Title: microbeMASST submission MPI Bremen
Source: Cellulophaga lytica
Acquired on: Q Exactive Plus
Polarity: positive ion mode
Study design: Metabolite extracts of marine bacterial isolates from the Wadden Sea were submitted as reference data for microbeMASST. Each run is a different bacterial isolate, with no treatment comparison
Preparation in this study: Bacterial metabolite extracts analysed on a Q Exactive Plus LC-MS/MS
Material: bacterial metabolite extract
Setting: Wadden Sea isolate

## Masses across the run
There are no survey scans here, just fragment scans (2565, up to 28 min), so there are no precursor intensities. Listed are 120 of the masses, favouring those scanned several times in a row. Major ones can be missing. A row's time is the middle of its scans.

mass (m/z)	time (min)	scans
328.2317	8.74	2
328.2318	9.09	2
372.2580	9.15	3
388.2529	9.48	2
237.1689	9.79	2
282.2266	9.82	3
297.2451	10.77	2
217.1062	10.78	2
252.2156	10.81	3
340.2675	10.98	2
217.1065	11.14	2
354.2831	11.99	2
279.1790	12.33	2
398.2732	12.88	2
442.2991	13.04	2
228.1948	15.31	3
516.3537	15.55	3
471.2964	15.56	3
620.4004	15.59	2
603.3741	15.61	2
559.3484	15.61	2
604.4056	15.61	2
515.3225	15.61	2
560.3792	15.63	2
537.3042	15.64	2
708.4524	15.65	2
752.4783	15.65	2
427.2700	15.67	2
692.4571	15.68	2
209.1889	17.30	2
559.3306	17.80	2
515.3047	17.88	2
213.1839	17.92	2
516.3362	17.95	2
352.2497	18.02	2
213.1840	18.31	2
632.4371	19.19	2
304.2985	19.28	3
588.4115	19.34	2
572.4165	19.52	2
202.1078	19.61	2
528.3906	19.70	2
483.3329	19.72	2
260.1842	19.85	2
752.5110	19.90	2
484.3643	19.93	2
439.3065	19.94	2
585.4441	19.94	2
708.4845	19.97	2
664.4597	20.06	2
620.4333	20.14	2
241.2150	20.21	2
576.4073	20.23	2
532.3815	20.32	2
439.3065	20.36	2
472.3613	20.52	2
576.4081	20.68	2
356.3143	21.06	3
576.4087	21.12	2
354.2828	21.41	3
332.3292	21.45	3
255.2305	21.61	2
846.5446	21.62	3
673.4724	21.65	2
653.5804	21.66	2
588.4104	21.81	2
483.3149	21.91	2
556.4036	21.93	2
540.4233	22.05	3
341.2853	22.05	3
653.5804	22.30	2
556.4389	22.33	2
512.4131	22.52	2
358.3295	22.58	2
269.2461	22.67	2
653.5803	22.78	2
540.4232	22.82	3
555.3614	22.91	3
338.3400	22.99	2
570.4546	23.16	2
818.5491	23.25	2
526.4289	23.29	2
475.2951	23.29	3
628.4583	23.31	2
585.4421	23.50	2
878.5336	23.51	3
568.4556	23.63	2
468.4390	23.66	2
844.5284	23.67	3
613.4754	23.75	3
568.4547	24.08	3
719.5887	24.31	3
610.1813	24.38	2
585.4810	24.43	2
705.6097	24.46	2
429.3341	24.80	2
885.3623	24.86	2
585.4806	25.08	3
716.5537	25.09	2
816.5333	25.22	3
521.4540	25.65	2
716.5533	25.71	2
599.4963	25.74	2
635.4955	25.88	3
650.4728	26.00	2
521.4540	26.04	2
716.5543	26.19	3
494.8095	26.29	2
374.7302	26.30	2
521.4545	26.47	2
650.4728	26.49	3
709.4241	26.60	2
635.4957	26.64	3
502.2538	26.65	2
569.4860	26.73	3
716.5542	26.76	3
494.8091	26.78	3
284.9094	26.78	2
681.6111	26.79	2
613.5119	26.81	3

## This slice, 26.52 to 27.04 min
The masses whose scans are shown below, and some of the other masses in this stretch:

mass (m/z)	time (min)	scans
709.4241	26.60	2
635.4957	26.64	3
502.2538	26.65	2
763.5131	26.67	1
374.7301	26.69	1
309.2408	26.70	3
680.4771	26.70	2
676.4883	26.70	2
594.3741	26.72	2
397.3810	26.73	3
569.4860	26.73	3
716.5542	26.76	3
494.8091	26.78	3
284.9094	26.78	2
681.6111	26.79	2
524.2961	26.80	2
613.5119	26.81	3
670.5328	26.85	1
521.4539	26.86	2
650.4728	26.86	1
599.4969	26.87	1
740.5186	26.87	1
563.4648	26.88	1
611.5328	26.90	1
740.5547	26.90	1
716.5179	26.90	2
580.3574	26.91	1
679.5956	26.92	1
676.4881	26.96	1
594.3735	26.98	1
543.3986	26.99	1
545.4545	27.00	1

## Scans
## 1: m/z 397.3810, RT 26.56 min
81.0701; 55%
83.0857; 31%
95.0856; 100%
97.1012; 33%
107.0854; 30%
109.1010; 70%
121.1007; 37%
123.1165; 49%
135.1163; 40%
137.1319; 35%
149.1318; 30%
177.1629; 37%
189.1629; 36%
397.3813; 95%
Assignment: Ion formula C29H49+; adduct and structure open. Confidence 0.99. Class: Steroids and steroid derivatives.
Assigned peaks: 81.0701: C6H9+; 83.0857: C6H11+; 95.0856: C7H11+; 97.1012: C7H13+; 107.0854: C8H11+; 109.1010: C8H13+; 121.1007: C9H13+; 123.1165: C9H15+; 135.1163: C10H15+; 137.1319: C10H17+; 149.1318: C11H17+; 177.1629: C13H21+; 189.1629: C14H21+; 397.3813: C29H49+ precursor

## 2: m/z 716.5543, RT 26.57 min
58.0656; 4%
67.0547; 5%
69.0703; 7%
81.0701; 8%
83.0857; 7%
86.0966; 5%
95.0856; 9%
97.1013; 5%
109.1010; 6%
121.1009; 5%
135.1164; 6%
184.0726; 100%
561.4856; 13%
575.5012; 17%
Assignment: Level 3: PC O-32:2 | C40H78NO7P | [M+H]+.
Assigned peaks: 58.0656: C3H8N+; 67.0547: C5H7+; 69.0703: C5H9+; 81.0701: C6H9+; 83.0857: C6H11+; 86.0966: C5H12N+; 95.0856: C7H11+; 97.1013: C7H13+; 109.1010: C8H13+; 121.1009: C9H13+; 135.1164: C10H15+; 184.0726: C5H15NO4P+; 561.4856: C36H65O4+; 575.5012: C37H67O4+

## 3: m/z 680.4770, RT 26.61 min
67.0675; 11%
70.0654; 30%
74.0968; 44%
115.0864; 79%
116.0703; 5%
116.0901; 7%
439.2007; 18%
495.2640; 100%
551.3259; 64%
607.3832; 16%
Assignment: Ion formula C42H67NO4P+; adduct and structure open. Another ion of the same compound would help confirm this. Confidence 0.92.
Assigned peaks: 495.2640: C30H40O4P+; 551.3259: C34H48O4P+

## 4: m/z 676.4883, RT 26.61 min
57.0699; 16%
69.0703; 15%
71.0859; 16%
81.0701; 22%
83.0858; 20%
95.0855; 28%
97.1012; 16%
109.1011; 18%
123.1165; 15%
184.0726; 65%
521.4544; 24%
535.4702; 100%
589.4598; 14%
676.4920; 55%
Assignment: Ion formula C36H71NO8P+; adduct and structure open. Confidence 1.00. Class: Glycerophospholipids.
Assigned peaks: 57.0699: C4H9+; 69.0703: C5H9+; 71.0859: C5H11+; 81.0701: C6H9+; 83.0858: C6H11+; 95.0855: C7H11+; 97.1012: C7H13+; 109.1011: C8H13+; 123.1165: C9H15+; 184.0726: C5H15NO4P+; 521.4544: C33H61O4+; 535.4702: C34H63O4+; 589.4598: C33H66O6P+; 676.4920: C36H71NO8P+ precursor

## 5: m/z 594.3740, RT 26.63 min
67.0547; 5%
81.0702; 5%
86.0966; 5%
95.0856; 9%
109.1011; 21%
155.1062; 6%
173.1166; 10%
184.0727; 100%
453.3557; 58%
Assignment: Ion formula C29H57NO9P+; adduct and structure open. Confidence 1.00. Class: Glycerophospholipids.
Assigned peaks: 67.0547: C5H7+; 81.0702: C6H9+; 86.0966: C5H12N+; 95.0856: C7H11+; 109.1011: C8H13+; 155.1062: C9H15O2+; 173.1166: C9H17O3+; 184.0727: C5H15NO4P+; 453.3557: C27H49O5+

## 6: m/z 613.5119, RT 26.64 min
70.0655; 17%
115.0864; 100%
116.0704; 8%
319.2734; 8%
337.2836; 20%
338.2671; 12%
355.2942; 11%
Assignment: C35H69N2O6+; most likely C35H68N2O6 as [M+H]+. No structure assigned. Confidence 0.99. Class: Carboxylic acids and derivatives.
Assigned peaks: 70.0655: C4H8N+; 115.0864: C5H11N2O+; 116.0704: C5H10NO2+; 319.2734: C20H35N2O+; 337.2836: C20H37N2O2+; 355.2942: C20H39N2O3+
Ranked candidates for C35H68N2O6 [M+H]+: CC(C)CCCCCCCCCC(O)CC(=O)OC(CCCCCCCCCC(C)C)CC(=O)NC(CCCN)C(=O)O (in silico), p=0.13; none of these, p=0.87

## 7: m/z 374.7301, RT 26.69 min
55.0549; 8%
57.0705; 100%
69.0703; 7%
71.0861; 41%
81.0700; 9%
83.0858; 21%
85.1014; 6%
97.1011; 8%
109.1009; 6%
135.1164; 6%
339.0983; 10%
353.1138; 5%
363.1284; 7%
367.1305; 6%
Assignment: Low-mass fragments fit 135.1164 C10H15+, 109.1009 C8H13+, 97.1011 C7H13+, 85.1014 C6H13+, 83.0858 C6H11+, 81.0700 C6H9+, 69.0703 C5H9+. No confident formula. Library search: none.

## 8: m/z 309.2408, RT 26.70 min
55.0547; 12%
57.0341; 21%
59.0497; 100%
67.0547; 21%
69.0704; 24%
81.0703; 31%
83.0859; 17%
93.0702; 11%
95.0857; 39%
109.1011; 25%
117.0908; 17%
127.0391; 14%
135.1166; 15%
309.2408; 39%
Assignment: Ion formula C19H33O3+; adduct and structure open. Confidence 1.00.
Assigned peaks: 55.0547: C4H7+; 57.0341: C3H5O+; 59.0497: C3H7O+; 67.0547: C5H7+; 69.0704: C5H9+; 81.0703: C6H9+; 83.0859: C6H11+; 93.0702: C7H9+; 95.0857: C7H11+; 109.1011: C8H13+; 117.0908: C6H13O2+; 127.0391: C6H7O3+; 135.1166: C10H15+; 309.2408: C19H33O3+ precursor

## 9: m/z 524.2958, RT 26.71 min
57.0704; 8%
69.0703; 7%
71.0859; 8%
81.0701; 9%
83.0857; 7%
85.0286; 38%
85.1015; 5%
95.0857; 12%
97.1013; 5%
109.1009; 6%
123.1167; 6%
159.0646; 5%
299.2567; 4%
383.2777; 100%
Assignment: Ion formula C24H47NO9P+; adduct and structure open. Confidence 0.98. Class: Glycerophospholipids.
Assigned peaks: 57.0704: C4H9+; 69.0703: C5H9+; 71.0859: C5H11+; 81.0701: C6H9+; 83.0857: C6H11+; 85.0286: C4H5O2+; 85.1015: C6H13+; 95.0857: C7H11+; 97.1013: C7H13+; 109.1009: C8H13+; 123.1167: C9H15+; 159.0646: C7H11O4+; 299.2567: C18H35O3+; 383.2777: C22H39O5+

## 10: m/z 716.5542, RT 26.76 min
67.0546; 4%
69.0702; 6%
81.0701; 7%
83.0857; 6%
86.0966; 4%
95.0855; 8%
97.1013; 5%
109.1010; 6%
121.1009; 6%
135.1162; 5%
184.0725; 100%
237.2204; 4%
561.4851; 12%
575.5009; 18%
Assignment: Lipid: PC O-32:2 (C40H78NO7P, [M+H]+).
Assigned peaks: 67.0546: C5H7+; 69.0702: C5H9+; 81.0701: C6H9+; 83.0857: C6H11+; 86.0966: C5H12N+; 95.0855: C7H11+; 97.1013: C7H13+; 109.1010: C8H13+; 121.1009: C9H13+; 135.1162: C10H15+; 184.0725: C5H15NO4P+; 237.2204: C16H29O+; 561.4851: C36H65O4+; 575.5009: C37H67O4+

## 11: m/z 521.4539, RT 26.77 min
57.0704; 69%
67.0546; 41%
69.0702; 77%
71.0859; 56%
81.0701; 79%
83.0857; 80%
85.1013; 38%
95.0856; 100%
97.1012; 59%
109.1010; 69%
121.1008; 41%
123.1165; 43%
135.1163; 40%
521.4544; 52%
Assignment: Ion formula C33H61O4+; adduct and structure open. Confidence 0.99. Class: Glycerolipids.
Assigned peaks: 57.0704: C4H9+; 67.0546: C5H7+; 69.0702: C5H9+; 71.0859: C5H11+; 81.0701: C6H9+; 83.0857: C6H11+; 85.1013: C6H13+; 95.0856: C7H11+; 97.1012: C7H13+; 109.1010: C8H13+; 121.1008: C9H13+; 123.1165: C9H15+; 135.1163: C10H15+; 521.4544: C33H61O4+ precursor

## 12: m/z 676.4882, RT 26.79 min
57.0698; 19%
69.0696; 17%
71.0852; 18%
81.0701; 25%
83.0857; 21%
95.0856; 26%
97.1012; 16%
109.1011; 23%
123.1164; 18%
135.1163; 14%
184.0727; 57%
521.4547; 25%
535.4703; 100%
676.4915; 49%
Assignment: Ion formula C36H71NO8P+; adduct and structure open. Confidence 1.00. Class: Glycerophospholipids.
Assigned peaks: 57.0698: C4H9+; 69.0696: C5H9+; 71.0852: C5H11+; 81.0701: C6H9+; 83.0857: C6H11+; 95.0856: C7H11+; 97.1012: C7H13+; 109.1011: C8H13+; 123.1164: C9H15+; 135.1163: C10H15+; 184.0727: C5H15NO4P+; 521.4547: C33H61O4+; 535.4703: C34H63O4+; 676.4915: C36H71NO8P+ precursor

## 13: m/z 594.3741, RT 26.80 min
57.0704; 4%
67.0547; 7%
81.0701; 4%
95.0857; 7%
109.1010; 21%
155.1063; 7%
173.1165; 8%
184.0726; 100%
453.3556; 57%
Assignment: Ion formula C29H57NO9P+; adduct and structure open. Confidence 1.00. Class: Glycerophospholipids.
Assigned peaks: 57.0704: C4H9+; 67.0547: C5H7+; 81.0701: C6H9+; 95.0857: C7H11+; 109.1010: C8H13+; 155.1063: C9H15O2+; 173.1165: C9H17O3+; 184.0726: C5H15NO4P+; 453.3556: C27H49O5+

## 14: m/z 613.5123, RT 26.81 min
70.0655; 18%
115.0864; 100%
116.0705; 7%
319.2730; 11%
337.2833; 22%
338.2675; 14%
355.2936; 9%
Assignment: C35H69N2O6+; most likely C35H68N2O6 as [M+H]+. No structure assigned. Confidence 0.99. Class: Carboxylic acids and derivatives.
Assigned peaks: 70.0655: C4H8N+; 115.0864: C5H11N2O+; 116.0705: C5H10NO2+; 319.2730: C20H35N2O+; 338.2675: C20H36NO3+
Ranked candidates for C35H68N2O6 [M+H]+: CC(C)CCCCCCCCCC(O)CC(=O)OC(CCCCCCCCCC(C)C)CC(=O)NC(CCCN)C(=O)O (in silico), p=0.13; none of these, p=0.87

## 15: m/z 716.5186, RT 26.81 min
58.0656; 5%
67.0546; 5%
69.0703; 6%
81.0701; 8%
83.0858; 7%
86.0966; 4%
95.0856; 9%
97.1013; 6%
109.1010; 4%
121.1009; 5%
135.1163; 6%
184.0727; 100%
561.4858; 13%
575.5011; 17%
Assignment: Ion formula C39H75NO8P+; adduct and structure open. Confidence 0.98. Class: Glycerophospholipids.
Assigned peaks: 58.0656: C3H8N+; 67.0546: C5H7+; 69.0703: C5H9+; 81.0701: C6H9+; 83.0858: C6H11+; 86.0966: C5H12N+; 95.0856: C7H11+; 97.1013: C7H13+; 109.1010: C8H13+; 121.1009: C9H13+; 135.1163: C10H15+; 184.0727: C5H15NO4P+; 561.4858: C36H65O4+; 575.5011: C37H67O4+

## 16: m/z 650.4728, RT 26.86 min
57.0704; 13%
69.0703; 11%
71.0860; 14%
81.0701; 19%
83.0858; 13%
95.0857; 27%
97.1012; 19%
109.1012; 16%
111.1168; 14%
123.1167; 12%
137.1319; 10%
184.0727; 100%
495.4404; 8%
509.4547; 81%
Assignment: Ion formula C34H69NO8P+; adduct and structure open. Confidence 1.00. Class: Glycerophospholipids.
Assigned peaks: 57.0704: C4H9+; 69.0703: C5H9+; 71.0860: C5H11+; 81.0701: C6H9+; 83.0858: C6H11+; 95.0857: C7H11+; 97.1012: C7H13+; 109.1012: C8H13+; 111.1168: C8H15+; 123.1167: C9H15+; 137.1319: C10H17+; 184.0727: C5H15NO4P+; 495.4404: C31H59O4+; 509.4547: C32H61O4+

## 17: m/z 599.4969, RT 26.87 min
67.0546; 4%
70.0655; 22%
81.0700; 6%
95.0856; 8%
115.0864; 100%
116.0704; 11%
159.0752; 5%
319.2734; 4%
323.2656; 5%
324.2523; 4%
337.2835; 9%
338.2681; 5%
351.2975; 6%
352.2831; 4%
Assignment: Ranked ion formulas (unconfirmed): C34H67N2O6+, score 0.71. Assuming C34H67N2O6+: assigned ions: 352.2831 C21H38NO3+, 338.2681 C20H36NO3+, 337.2835 C20H37N2O2+, 324.2523 C19H34NO3+, 319.2734 C20H35N2O+, 116.0704 C5H10NO2+, 115.0864 C5H11N2O+, 95.0856 C7H11+, 81.0700 C6H9+, 70.0655 C4H8N+, 67.0546 C5H7+. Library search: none.

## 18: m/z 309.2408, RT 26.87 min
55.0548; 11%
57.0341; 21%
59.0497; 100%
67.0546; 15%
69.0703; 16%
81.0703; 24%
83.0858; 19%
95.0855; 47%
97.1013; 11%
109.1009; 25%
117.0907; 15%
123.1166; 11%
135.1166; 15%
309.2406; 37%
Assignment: Ion formula C19H33O3+; adduct and structure open. Confidence 1.00.
Assigned peaks: 55.0548: C4H7+; 57.0341: C3H5O+; 59.0497: C3H7O+; 67.0546: C5H7+; 69.0703: C5H9+; 81.0703: C6H9+; 83.0858: C6H11+; 95.0855: C7H11+; 97.1013: C7H13+; 109.1009: C8H13+; 117.0907: C6H13O2+; 123.1166: C9H15+; 135.1166: C10H15+; 309.2406: C19H33O3+ precursor

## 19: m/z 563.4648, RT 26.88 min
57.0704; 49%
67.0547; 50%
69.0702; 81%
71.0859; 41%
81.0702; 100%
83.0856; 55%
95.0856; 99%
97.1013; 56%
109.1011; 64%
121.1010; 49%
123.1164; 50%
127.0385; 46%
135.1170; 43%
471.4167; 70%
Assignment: Best ion formula, uncertain: C35H63O5+. Confidence 0.79.
Assigned peaks: 57.0704: C4H9+; 67.0547: C5H7+; 69.0702: C5H9+; 71.0859: C5H11+; 81.0702: C6H9+; 83.0856: C6H11+; 95.0856: C7H11+; 97.1013: C7H13+; 109.1011: C8H13+; 121.1010: C9H13+; 123.1164: C9H15+; 127.0385: C6H7O3+; 135.1170: C10H15+

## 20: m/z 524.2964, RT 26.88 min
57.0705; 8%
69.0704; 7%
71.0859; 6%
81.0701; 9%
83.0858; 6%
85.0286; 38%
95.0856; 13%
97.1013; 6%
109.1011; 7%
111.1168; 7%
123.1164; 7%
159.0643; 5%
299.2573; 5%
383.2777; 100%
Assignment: Ion formula C24H47NO9P+; adduct and structure open. Confidence 0.98. Class: Glycerophospholipids.
Assigned peaks: 57.0705: C4H9+; 69.0704: C5H9+; 71.0859: C5H11+; 81.0701: C6H9+; 83.0858: C6H11+; 85.0286: C4H5O2+; 95.0856: C7H11+; 97.1013: C7H13+; 109.1011: C8H13+; 111.1168: C8H15+; 123.1164: C9H15+; 159.0643: C7H11O4+; 299.2573: C18H35O3+; 383.2777: C22H39O5+

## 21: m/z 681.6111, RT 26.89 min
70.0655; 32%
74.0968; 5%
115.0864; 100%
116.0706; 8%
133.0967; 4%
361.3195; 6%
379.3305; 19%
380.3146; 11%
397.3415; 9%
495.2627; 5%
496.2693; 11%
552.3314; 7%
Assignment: C41H81N2O5+; most likely C41H80N2O5 as [M+H]+. No structure assigned. Confidence 0.99. Class: Carboxylic acids and derivatives.
Assigned peaks: 70.0655: C4H8N+; 74.0968: C4H12N+; 115.0864: C5H11N2O+; 116.0706: C5H10NO2+; 133.0967: C5H13N2O2+; 379.3305: C23H43N2O2+; 380.3146: C23H42NO3+; 397.3415: C23H45N2O3+
Ranked candidates for C41H80N2O5 [M+H]+: CCCCCCCCCCCCCCCCCC(=O)OC(CCCCCCCCCCCCCCC)CC(=O)NC(CCCN)C(=O)O, p=0.43; CCCCCCCCCCCCCCCCCC(=O)OC(CCCCCCCCC)CCCCCCCC(=O)NC(CCCN)C(=O)O, p=0.06; none of these, p=0.51

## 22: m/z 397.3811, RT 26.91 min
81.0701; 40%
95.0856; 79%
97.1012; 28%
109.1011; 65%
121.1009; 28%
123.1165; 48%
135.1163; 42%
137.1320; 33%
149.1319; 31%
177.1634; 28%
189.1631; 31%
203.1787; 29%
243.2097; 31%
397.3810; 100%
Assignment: Ion formula C29H49+; adduct and structure open. Confidence 0.99. Class: Steroids and steroid derivatives.
Assigned peaks: 81.0701: C6H9+; 95.0856: C7H11+; 97.1012: C7H13+; 109.1011: C8H13+; 121.1009: C9H13+; 123.1165: C9H15+; 135.1163: C10H15+; 137.1320: C10H17+; 149.1319: C11H17+; 177.1634: C13H21+; 189.1631: C14H21+; 203.1787: C15H23+; 243.2097: C18H27+; 397.3810: C29H49+ precursor

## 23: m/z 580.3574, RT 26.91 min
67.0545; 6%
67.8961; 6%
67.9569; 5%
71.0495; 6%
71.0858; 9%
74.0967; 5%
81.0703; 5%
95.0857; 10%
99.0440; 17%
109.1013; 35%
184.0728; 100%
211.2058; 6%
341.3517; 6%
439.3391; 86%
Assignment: Ion formula C28H55NO9P+; adduct and structure open. Confidence 0.99. Class: Glycerophospholipids.
Assigned peaks: 67.0545: C5H7+; 71.0495: C4H7O+; 71.0858: C5H11+; 74.0967: C4H12N+; 81.0703: C6H9+; 95.0857: C7H11+; 99.0440: C5H7O2+; 109.1013: C8H13+; 184.0728: C5H15NO4P+; 211.2058: C14H27O+

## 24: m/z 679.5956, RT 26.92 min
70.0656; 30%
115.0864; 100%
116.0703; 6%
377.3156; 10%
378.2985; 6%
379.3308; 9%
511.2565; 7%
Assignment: C41H79N2O5+; most likely C41H78N2O5 as [M+H]+. No structure assigned. Confidence 0.96. Class: Carboxylic acids and derivatives.
Assigned peaks: 70.0656: C4H8N+; 115.0864: C5H11N2O+; 116.0703: C5H10NO2+; 377.3156: C23H41N2O2+; 378.2985: C23H40NO3+; 379.3308: C23H43N2O2+
Ranked candidates for C41H78N2O5 [M+H]+: CCCCCCCCC=CCCCCCCCC(=O)OC(CCCCCCCCCCCCCCC)CC(=O)NC(CCCN)C(=O)O (in silico), p=0.13; CCCCCCCCC=CCCCCCCCC(=O)OC(CCCCCCCCC)CCCCCCCC(=O)NC(CCCN)C(=O)O, p=0.06; CCCCCCCCC=CCCCCCCCC(=O)OC(CCCCCC)CCCCCCCCCCC(=O)NC(CCCN)C(=O)O (in silico), p=0.03; none of these, p=0.78

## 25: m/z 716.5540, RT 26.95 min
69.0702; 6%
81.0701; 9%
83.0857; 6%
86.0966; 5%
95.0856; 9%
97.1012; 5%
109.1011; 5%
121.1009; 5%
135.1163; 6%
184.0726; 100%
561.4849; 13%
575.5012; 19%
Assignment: Lipid: PC O-32:2 (C40H78NO7P, [M+H]+).
Assigned peaks: 69.0702: C5H9+; 81.0701: C6H9+; 83.0857: C6H11+; 86.0966: C5H12N+; 95.0856: C7H11+; 97.1012: C7H13+; 109.1011: C8H13+; 121.1009: C9H13+; 135.1163: C10H15+; 184.0726: C5H15NO4P+; 575.5012: C37H67O4+

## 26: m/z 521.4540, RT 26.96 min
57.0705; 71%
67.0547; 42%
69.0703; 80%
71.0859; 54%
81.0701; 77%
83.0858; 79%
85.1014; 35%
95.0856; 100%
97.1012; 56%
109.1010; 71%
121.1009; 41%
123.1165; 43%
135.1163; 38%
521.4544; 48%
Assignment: Ion formula C33H61O4+; adduct and structure open. Confidence 0.99. Class: Glycerolipids.
Assigned peaks: 57.0705: C4H9+; 67.0547: C5H7+; 69.0703: C5H9+; 71.0859: C5H11+; 81.0701: C6H9+; 83.0858: C6H11+; 85.1014: C6H13+; 95.0856: C7H11+; 97.1012: C7H13+; 109.1010: C8H13+; 121.1009: C9H13+; 123.1165: C9H15+; 135.1163: C10H15+; 521.4544: C33H61O4+ precursor

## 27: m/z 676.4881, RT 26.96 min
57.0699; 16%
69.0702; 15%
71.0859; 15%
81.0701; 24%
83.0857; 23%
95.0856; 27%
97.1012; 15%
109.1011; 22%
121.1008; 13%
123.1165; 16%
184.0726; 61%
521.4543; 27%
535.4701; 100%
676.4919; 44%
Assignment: Ion formula C36H71NO8P+; adduct and structure open. Confidence 1.00. Class: Glycerophospholipids.
Assigned peaks: 57.0699: C4H9+; 69.0702: C5H9+; 71.0859: C5H11+; 81.0701: C6H9+; 83.0857: C6H11+; 95.0856: C7H11+; 97.1012: C7H13+; 109.1011: C8H13+; 121.1008: C9H13+; 123.1165: C9H15+; 184.0726: C5H15NO4P+; 521.4543: C33H61O4+; 535.4701: C34H63O4+; 676.4919: C36H71NO8P+ precursor

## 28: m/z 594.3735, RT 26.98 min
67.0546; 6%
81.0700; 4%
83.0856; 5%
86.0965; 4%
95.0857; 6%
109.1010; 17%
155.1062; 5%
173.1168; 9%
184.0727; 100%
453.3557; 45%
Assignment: Ion formula C29H57NO9P+; adduct and structure open. Confidence 1.00. Class: Glycerophospholipids.
Assigned peaks: 67.0546: C5H7+; 81.0700: C6H9+; 83.0856: C6H11+; 86.0965: C5H12N+; 95.0857: C7H11+; 109.1010: C8H13+; 155.1062: C9H15O2+; 173.1168: C9H17O3+; 184.0727: C5H15NO4P+; 453.3557: C27H49O5+

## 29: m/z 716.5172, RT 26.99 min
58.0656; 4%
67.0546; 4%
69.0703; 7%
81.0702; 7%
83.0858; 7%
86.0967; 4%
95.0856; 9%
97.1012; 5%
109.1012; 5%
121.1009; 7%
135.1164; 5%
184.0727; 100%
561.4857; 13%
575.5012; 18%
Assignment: Ion formula C39H75NO8P+; adduct and structure open. Confidence 0.98. Class: Glycerophospholipids.
Assigned peaks: 58.0656: C3H8N+; 67.0546: C5H7+; 69.0703: C5H9+; 81.0702: C6H9+; 83.0858: C6H11+; 86.0967: C5H12N+; 95.0856: C7H11+; 97.1012: C7H13+; 109.1012: C8H13+; 121.1009: C9H13+; 135.1164: C10H15+; 184.0727: C5H15NO4P+; 561.4857: C36H65O4+; 575.5012: C37H67O4+

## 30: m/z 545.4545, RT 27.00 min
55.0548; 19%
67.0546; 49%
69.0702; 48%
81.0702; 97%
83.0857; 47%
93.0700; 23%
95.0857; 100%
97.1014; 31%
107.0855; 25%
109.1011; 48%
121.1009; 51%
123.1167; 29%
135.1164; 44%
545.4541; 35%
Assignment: Best ion formula, uncertain: C35H61O4+. Confidence 0.70.
Assigned peaks: 55.0548: C4H7+; 67.0546: C5H7+; 69.0702: C5H9+; 81.0702: C6H9+; 83.0857: C6H11+; 93.0700: C7H9+; 95.0857: C7H11+; 97.1014: C7H13+; 107.0855: C8H11+; 109.1011: C8H13+; 121.1009: C9H13+; 123.1167: C9H15+; 135.1164: C10H15+; 545.4541: C35H61O4+ precursor

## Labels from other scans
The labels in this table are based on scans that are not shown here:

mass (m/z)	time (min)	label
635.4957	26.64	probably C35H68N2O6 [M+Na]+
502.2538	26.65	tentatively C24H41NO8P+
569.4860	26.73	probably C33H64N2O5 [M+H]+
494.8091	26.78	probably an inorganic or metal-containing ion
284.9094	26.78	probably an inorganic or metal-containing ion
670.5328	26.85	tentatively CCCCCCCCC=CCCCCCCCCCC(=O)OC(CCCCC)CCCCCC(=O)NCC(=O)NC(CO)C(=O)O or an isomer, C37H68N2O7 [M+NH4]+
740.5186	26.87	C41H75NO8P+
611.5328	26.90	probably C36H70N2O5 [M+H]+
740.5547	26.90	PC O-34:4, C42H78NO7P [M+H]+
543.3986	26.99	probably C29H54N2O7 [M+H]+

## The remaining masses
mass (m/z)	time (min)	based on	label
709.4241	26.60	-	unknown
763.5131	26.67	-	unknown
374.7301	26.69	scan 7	unknown
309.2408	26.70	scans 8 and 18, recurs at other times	C19H33O3+ (perhaps background, or a peak's tail)
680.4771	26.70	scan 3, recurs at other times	probably C42H67NO4P+ (perhaps background, or a peak's tail)
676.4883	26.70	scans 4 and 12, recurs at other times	C36H71NO8P+ (perhaps background, or a peak's tail)
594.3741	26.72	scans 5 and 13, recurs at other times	C29H57NO9P+ (perhaps background, or a peak's tail)
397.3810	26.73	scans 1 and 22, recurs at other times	C29H49+ (perhaps background, or a peak's tail)
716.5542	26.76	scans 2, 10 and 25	PC O-32:2, C40H78NO7P [M+H]+
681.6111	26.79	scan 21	probably C41H80N2O5 [M+H]+
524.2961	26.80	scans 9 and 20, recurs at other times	C24H47NO9P+ (perhaps background, or a peak's tail)
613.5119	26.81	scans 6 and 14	probably C35H68N2O6 [M+H]+
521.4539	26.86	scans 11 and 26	C33H61O4+
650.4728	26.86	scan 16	C34H69NO8P+
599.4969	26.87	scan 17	unknown
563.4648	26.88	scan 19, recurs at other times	tentatively C35H63O5+ (perhaps background, or a peak's tail)
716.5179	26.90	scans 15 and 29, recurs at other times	C39H75NO8P+ (perhaps background, or a peak's tail)
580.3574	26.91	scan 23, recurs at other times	C28H55NO9P+ (perhaps background, or a peak's tail)
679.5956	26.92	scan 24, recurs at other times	probably C41H78N2O5 [M+H]+ (perhaps background, or a peak's tail)
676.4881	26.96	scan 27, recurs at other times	C36H71NO8P+ (perhaps background, or a peak's tail)
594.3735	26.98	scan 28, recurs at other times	C29H57NO9P+ (perhaps background, or a peak's tail)
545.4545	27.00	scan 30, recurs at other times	tentatively C35H61O4+ (perhaps background, or a peak's tail)